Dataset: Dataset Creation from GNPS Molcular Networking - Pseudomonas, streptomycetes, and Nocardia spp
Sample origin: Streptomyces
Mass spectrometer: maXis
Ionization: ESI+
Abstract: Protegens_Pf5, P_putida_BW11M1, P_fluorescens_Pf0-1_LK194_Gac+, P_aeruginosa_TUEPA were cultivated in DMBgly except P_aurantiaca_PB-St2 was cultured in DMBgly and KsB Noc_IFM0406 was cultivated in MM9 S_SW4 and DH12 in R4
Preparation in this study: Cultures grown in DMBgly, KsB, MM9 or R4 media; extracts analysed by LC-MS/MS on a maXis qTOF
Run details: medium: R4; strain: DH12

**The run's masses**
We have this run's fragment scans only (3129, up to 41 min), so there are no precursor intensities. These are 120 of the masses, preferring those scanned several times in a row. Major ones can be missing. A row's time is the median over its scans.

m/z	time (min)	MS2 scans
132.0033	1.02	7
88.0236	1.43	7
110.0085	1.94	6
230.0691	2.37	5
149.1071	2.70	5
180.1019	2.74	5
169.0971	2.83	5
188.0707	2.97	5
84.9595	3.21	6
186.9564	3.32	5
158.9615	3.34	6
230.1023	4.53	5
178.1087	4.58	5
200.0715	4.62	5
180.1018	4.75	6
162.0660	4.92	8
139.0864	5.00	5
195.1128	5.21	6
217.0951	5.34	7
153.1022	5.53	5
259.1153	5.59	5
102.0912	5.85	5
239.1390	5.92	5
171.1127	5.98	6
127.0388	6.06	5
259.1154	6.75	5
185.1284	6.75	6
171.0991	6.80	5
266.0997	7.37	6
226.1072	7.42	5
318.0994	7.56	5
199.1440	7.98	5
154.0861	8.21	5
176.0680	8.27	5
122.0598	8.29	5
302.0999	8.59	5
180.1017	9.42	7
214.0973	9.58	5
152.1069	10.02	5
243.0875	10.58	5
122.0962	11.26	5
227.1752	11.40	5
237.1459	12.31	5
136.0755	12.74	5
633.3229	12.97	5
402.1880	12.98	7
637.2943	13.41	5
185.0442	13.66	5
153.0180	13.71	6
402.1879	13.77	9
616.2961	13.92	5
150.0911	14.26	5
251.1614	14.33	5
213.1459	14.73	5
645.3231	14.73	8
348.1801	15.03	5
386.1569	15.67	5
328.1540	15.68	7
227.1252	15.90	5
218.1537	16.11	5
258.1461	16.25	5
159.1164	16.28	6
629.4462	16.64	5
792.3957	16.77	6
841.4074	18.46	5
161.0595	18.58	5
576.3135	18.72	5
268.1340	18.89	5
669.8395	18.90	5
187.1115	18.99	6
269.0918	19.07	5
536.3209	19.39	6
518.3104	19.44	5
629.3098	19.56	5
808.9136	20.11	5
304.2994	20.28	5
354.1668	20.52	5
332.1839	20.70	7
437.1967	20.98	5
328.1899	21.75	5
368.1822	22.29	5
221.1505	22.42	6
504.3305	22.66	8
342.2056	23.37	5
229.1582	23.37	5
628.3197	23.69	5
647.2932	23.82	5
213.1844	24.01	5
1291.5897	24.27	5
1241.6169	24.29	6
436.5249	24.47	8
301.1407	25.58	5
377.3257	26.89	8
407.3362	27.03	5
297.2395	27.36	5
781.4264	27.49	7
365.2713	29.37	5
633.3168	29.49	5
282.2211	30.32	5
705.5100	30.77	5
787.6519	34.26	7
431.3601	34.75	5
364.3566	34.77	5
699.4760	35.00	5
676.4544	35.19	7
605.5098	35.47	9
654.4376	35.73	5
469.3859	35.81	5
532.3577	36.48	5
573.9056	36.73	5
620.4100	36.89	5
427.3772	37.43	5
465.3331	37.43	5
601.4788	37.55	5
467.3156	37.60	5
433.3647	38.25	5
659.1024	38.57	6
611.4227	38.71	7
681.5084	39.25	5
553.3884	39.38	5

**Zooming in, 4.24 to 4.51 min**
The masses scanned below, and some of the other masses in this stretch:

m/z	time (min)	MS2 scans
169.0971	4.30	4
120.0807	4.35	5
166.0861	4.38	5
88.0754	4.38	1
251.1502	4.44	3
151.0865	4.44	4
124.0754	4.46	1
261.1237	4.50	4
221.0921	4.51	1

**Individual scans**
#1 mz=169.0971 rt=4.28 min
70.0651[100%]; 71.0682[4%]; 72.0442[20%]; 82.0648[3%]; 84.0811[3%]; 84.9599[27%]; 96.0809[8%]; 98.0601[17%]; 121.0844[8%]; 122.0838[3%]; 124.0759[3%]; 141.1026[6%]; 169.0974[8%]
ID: Tentatively Cyclo(-Ala-Pro), CC1N=C(O)C2CCCN2C1=O or a related isomer (C8H12N2O2, [M+H]+). Estimated probability 0.51.
Assigned peaks:
70.0651 C4H8N+
72.0442 C3H6NO+
96.0809 C6H10N+
98.0601 C5H8NO+
141.1026 C7H13N2O+
169.0974 precursor
Chance of each structure for C8H12N2O2 [M+H]+:
Cyclo(-Ala-Pro), CC1N=C(O)C2CCCN2C1=O: 0.38
CN1CC(=O)N2CCCC2C1=O: 0.11
none of these: 0.51

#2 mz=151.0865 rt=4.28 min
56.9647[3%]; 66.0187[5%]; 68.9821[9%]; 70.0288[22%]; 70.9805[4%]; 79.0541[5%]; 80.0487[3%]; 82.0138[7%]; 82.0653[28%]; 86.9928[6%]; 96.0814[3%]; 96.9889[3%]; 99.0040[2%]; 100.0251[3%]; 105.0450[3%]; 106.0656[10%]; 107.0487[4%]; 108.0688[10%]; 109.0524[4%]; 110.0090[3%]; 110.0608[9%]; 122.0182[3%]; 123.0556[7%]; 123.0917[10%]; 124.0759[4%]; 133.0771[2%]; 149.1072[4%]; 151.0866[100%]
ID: Ion formula C8H11N2O+; adduct and structure open. Estimated probability 0.99.
Assigned peaks:
70.0288 C3H4NO+
79.0541 C6H7+
80.0487 C5H6N+
82.0653 C5H8N+
96.0814 C6H10N+
105.0450 C6H5N2+
106.0656 C7H8N+
107.0487 C7H7O+
108.0688 C6H8N2+•
109.0524 C6H7NO+•
110.0608 C6H8NO+
123.0556 C6H7N2O+
123.0917 C7H11N2+
124.0759 C7H10NO+
133.0771 C8H9N2+
151.0866 precursor

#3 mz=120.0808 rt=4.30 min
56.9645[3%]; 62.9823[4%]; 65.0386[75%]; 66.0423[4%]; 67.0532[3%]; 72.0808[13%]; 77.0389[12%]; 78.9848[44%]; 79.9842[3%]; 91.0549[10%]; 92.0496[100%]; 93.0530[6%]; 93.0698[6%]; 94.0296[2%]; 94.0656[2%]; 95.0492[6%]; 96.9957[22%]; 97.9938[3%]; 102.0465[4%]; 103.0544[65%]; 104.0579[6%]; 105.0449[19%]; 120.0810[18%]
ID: Ion formula C8H10N+; adduct and structure open. Possibly formed in the source. Estimated probability 0.99.
Assigned peaks:
65.0386 C5H5+
77.0389 C6H5+
91.0549 C7H7+
92.0496 C6H6N+
93.0698 C7H9+
103.0544 C8H7+
120.0810 precursor

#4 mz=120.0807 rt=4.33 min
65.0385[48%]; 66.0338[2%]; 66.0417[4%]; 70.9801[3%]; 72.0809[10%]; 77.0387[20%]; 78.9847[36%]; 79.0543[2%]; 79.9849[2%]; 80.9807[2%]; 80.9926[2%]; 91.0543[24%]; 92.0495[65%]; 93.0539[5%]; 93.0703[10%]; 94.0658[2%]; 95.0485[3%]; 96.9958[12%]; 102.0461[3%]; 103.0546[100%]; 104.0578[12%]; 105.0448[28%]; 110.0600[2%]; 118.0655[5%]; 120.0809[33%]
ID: Ion formula C8H10N+; adduct and structure open. Possibly formed in the source. Estimated probability 1.00.
Assigned peaks:
65.0385 C5H5+
77.0387 C6H5+
91.0543 C7H7+
92.0495 C6H6N+
93.0703 C7H9+
103.0546 C8H7+
120.0809 precursor

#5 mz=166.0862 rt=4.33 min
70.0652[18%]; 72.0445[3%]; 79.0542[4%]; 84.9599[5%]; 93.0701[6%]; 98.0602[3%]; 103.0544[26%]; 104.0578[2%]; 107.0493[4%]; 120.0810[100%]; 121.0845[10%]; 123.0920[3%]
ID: Putatively Phenylalanine (C9H11NO2, [M+H]+): O=C(O)C(N)Cc1ccccc1.
Assigned peaks:
79.0542 C6H7+ (piece *c1ccccc1)
93.0701 C7H9+ (piece *Cc1ccccc1)
103.0544 C8H7+
107.0493 C7H7O+
120.0810 C8H10N+ phenylalanine immonium

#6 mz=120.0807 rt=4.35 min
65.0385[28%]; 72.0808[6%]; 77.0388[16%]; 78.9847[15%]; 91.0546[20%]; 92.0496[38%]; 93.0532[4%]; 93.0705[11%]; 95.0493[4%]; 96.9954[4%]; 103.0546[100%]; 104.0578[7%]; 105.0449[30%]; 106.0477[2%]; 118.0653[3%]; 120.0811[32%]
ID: Ion formula C8H10N+; adduct and structure open. Possibly formed in the source. Estimated probability 1.00.
Assigned peaks:
65.0385 C5H5+
77.0388 C6H5+
91.0546 C7H7+
92.0496 C6H6N+
93.0705 C7H9+
103.0546 C8H7+
120.0811 precursor

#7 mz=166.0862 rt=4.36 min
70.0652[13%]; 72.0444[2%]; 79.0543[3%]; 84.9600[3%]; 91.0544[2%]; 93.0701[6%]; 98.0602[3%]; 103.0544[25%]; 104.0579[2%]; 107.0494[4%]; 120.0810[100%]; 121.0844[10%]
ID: Level 2: Phenylalanine | C9H11NO2 | [M+H]+ | C(=O)(O)C(N)Cc1ccccc1 No standard was run, so an isomer is possible.
Assigned peaks:
79.0543 C6H7+ (piece *c1ccccc1)
91.0544 C7H7+ benzyl/tropylium
93.0701 C7H9+ (piece *Cc1ccccc1)
103.0544 C8H7+
107.0494 C7H7O+
120.0810 C8H10N+ phenylalanine immonium

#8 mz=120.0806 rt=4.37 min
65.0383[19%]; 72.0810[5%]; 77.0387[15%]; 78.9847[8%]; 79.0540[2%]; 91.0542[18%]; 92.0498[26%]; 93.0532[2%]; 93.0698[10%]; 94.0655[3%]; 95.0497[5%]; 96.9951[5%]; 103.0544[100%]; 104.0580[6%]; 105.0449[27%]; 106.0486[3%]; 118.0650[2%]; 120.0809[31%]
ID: Ion formula C8H10N+; adduct and structure open. Possibly formed in the source. Estimated probability 1.00.
Assigned peaks:
65.0383 C5H5+
77.0387 C6H5+
91.0542 C7H7+
92.0498 C6H6N+
93.0698 C7H9+
103.0544 C8H7+
120.0809 precursor

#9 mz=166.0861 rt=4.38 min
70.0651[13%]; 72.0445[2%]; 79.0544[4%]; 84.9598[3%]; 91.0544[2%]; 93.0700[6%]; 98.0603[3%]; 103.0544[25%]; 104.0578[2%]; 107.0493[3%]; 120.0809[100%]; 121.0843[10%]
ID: C9H11NO2, seen as [M+H]+. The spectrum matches Phenylalanine, c1ccc(CC(N)C(=O)O)cc1 (MSI level 2).
Assigned peaks:
79.0544 C6H7+ (piece *c1ccccc1)
91.0544 C7H7+ benzyl/tropylium
93.0700 C7H9+ (piece *Cc1ccccc1)
103.0544 C8H7+
107.0493 C7H7O+
120.0809 C8H10N+ phenylalanine immonium

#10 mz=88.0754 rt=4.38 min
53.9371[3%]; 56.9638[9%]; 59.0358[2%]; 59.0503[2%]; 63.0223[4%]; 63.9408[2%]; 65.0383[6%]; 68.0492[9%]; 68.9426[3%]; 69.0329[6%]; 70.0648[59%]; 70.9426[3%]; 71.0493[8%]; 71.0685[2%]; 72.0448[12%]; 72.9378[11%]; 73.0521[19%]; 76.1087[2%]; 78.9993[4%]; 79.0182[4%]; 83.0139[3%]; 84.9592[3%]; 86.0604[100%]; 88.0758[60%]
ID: Ion C4H10NO+, likely [M+H]+ of C4H9NO; structure open.

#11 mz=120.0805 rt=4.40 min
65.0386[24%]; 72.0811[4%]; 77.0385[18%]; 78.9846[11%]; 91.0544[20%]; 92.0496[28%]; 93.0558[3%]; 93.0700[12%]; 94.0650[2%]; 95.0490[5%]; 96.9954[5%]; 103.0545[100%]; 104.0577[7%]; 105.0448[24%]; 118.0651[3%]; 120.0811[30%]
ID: Ion formula C8H10N+; adduct and structure open. Possibly formed in the source. Estimated probability 1.00.
Assigned peaks:
65.0386 C5H5+
77.0385 C6H5+
91.0544 C7H7+
92.0496 C6H6N+
93.0700 C7H9+
103.0545 C8H7+
120.0811 precursor

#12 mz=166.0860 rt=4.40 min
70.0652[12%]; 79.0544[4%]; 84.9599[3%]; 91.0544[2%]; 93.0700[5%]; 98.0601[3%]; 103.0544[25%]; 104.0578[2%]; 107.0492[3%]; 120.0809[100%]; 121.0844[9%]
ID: [M+H]+ of Phenylalanine (C9H11NO2); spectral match. NC(Cc1ccccc1)C(=O)O.
Assigned peaks:
79.0544 C6H7+ (piece *c1ccccc1)
91.0544 C7H7+ benzyl/tropylium
93.0700 C7H9+ (piece *Cc1ccccc1)
103.0544 C8H7+
107.0492 C7H7O+
120.0809 C8H10N+ phenylalanine immonium

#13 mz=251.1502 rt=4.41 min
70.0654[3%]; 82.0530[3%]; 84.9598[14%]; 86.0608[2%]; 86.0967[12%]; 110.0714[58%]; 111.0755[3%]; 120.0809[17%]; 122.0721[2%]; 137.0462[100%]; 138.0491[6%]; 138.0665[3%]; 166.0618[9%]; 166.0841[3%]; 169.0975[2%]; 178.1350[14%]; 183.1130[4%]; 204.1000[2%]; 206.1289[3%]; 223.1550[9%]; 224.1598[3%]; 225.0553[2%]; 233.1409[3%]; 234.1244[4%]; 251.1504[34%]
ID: Ion C12H19N4O2+, likely [M+H]+ of C12H18N4O2; structure open. Estimated probability 0.88.
Assigned peaks:
86.0967 C5H12N+
110.0714 C5H8N3+
120.0809 C8H10N+
137.0462 C5H5N4O+
166.0618 C7H8N3O2+
178.1350 C10H16N3+
223.1550 C11H19N4O+
234.1244 C12H16N3O2+
251.1504 precursor
Chance of each structure for C12H18N4O2 [M+H]+:
Cyclo(histidyl-leucyl), CC(C)CC1NC(=O)C(Cc2cnc[nH]2)NC1=O: 0.19
none of these: 0.81

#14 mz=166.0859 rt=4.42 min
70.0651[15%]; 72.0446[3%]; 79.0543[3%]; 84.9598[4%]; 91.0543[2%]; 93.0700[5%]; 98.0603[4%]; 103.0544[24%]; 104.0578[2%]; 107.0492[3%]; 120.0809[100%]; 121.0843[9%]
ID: Putatively Phenylalanine (C9H11NO2, [M+H]+): NC(Cc1ccccc1)C(=O)O.
Assigned peaks:
79.0543 C6H7+ (piece *c1ccccc1)
91.0543 C7H7+ benzyl/tropylium
93.0700 C7H9+ (piece *Cc1ccccc1)
103.0544 C8H7+
107.0492 C7H7O+
120.0809 C8H10N+ phenylalanine immonium

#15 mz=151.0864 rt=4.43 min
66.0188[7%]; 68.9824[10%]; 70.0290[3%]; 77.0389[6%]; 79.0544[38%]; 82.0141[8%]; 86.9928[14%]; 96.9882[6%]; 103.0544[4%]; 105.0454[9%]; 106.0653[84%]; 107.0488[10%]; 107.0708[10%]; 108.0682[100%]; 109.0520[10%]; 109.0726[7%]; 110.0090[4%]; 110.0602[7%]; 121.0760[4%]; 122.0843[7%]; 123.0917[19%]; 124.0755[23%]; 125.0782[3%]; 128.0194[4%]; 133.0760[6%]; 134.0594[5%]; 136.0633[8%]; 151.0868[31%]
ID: Ion formula C8H11N2O+; adduct and structure open. Estimated probability 1.00.
Assigned peaks:
77.0389 C6H5+
79.0544 C6H7+
105.0454 C6H5N2+
106.0653 C7H8N+
107.0488 C7H7O+
108.0682 C6H8N2+•
109.0520 C6H7NO+•
110.0602 C6H8NO+
123.0917 C7H11N2+
124.0755 C7H10NO+
133.0760 C8H9N2+
134.0594 C8H8NO+
151.0868 precursor

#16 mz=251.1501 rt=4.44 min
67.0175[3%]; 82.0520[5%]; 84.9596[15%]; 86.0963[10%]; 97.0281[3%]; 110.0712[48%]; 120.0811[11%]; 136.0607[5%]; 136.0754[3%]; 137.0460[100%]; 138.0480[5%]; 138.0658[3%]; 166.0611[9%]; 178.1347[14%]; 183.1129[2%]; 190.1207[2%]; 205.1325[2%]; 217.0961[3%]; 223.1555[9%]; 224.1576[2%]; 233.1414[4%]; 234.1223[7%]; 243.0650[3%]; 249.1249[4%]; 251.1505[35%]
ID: Ion C12H19N4O2+, likely [M+H]+ of C12H18N4O2; structure open. Estimated probability 0.88.
Assigned peaks:
86.0963 C5H12N+
110.0712 C5H8N3+
120.0811 C8H10N+
137.0460 C5H5N4O+
166.0611 C7H8N3O2+
178.1347 C10H16N3+
223.1555 C11H19N4O+
251.1505 precursor
Chance of each structure for C12H18N4O2 [M+H]+:
Cyclo(histidyl-leucyl), CC(C)CC1NC(=O)C(Cc2cnc[nH]2)NC1=O: 0.19
none of these: 0.81

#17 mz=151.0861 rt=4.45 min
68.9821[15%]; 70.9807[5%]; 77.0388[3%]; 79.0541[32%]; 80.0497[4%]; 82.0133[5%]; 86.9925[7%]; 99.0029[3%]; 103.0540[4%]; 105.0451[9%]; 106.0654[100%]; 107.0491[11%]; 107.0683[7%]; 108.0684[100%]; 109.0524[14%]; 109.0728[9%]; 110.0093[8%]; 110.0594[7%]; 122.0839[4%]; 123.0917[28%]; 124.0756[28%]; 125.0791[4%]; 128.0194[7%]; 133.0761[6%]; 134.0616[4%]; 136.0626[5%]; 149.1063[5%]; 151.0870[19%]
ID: Ion formula C8H11N2O+; adduct and structure open. Estimated probability 1.00.
Assigned peaks:
79.0541 C6H7+
105.0451 C6H5N2+
106.0654 C7H8N+
107.0491 C7H7O+
108.0684 C6H8N2+•
109.0524 C6H7NO+•
110.0594 C6H8NO+
123.0917 C7H11N2+
124.0756 C7H10NO+
133.0761 C8H9N2+
151.0870 precursor

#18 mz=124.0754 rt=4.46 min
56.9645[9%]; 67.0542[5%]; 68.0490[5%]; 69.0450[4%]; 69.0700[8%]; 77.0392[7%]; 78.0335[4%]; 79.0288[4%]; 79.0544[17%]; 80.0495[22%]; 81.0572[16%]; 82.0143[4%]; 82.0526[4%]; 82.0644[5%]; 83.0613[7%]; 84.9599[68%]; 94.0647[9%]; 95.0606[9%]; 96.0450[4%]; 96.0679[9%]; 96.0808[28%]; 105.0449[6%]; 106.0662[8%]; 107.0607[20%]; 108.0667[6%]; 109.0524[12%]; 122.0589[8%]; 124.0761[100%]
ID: Ion C7H10NO+, likely [M+H]+ of C7H9NO; structure open.

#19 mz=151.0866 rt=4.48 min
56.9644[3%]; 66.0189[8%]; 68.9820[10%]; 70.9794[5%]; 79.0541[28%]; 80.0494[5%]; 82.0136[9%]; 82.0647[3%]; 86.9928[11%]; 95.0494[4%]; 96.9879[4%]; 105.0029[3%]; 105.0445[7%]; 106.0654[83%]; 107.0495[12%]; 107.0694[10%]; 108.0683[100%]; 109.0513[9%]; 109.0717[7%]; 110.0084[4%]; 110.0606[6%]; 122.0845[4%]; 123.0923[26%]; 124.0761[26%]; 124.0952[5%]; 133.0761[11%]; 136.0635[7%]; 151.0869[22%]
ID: Ion C8H11N2O+, likely [M+H]+ of C8H10N2O; structure open. Estimated probability 0.96.
Assigned peaks:
79.0541 C6H7+
80.0494 C5H6N+
95.0494 C6H7O+
105.0445 C6H5N2+
106.0654 C7H8N+
107.0495 C7H7O+
108.0683 C6H8N2+•
110.0606 C6H8NO+
123.0923 C7H11N2+
124.0761 C7H10NO+
133.0761 C8H9N2+
151.0869 precursor

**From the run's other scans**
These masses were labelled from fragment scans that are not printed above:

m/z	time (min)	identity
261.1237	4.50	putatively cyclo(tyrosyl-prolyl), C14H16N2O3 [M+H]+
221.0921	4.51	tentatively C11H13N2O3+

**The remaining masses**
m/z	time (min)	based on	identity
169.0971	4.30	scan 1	tentatively Cyclo(-Ala-Pro) or an isomer, C8H12N2O2 [M+H]+
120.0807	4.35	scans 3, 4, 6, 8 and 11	C8H10N+
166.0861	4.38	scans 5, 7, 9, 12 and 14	putatively Phenylalanine, C9H11NO2 [M+H]+
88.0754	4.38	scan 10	probably C4H9NO [M+H]+
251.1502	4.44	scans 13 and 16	probably C12H18N4O2 [M+H]+
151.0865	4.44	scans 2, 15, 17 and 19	probably C8H10N2O [M+H]+
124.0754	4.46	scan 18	probably C7H9NO [M+H]+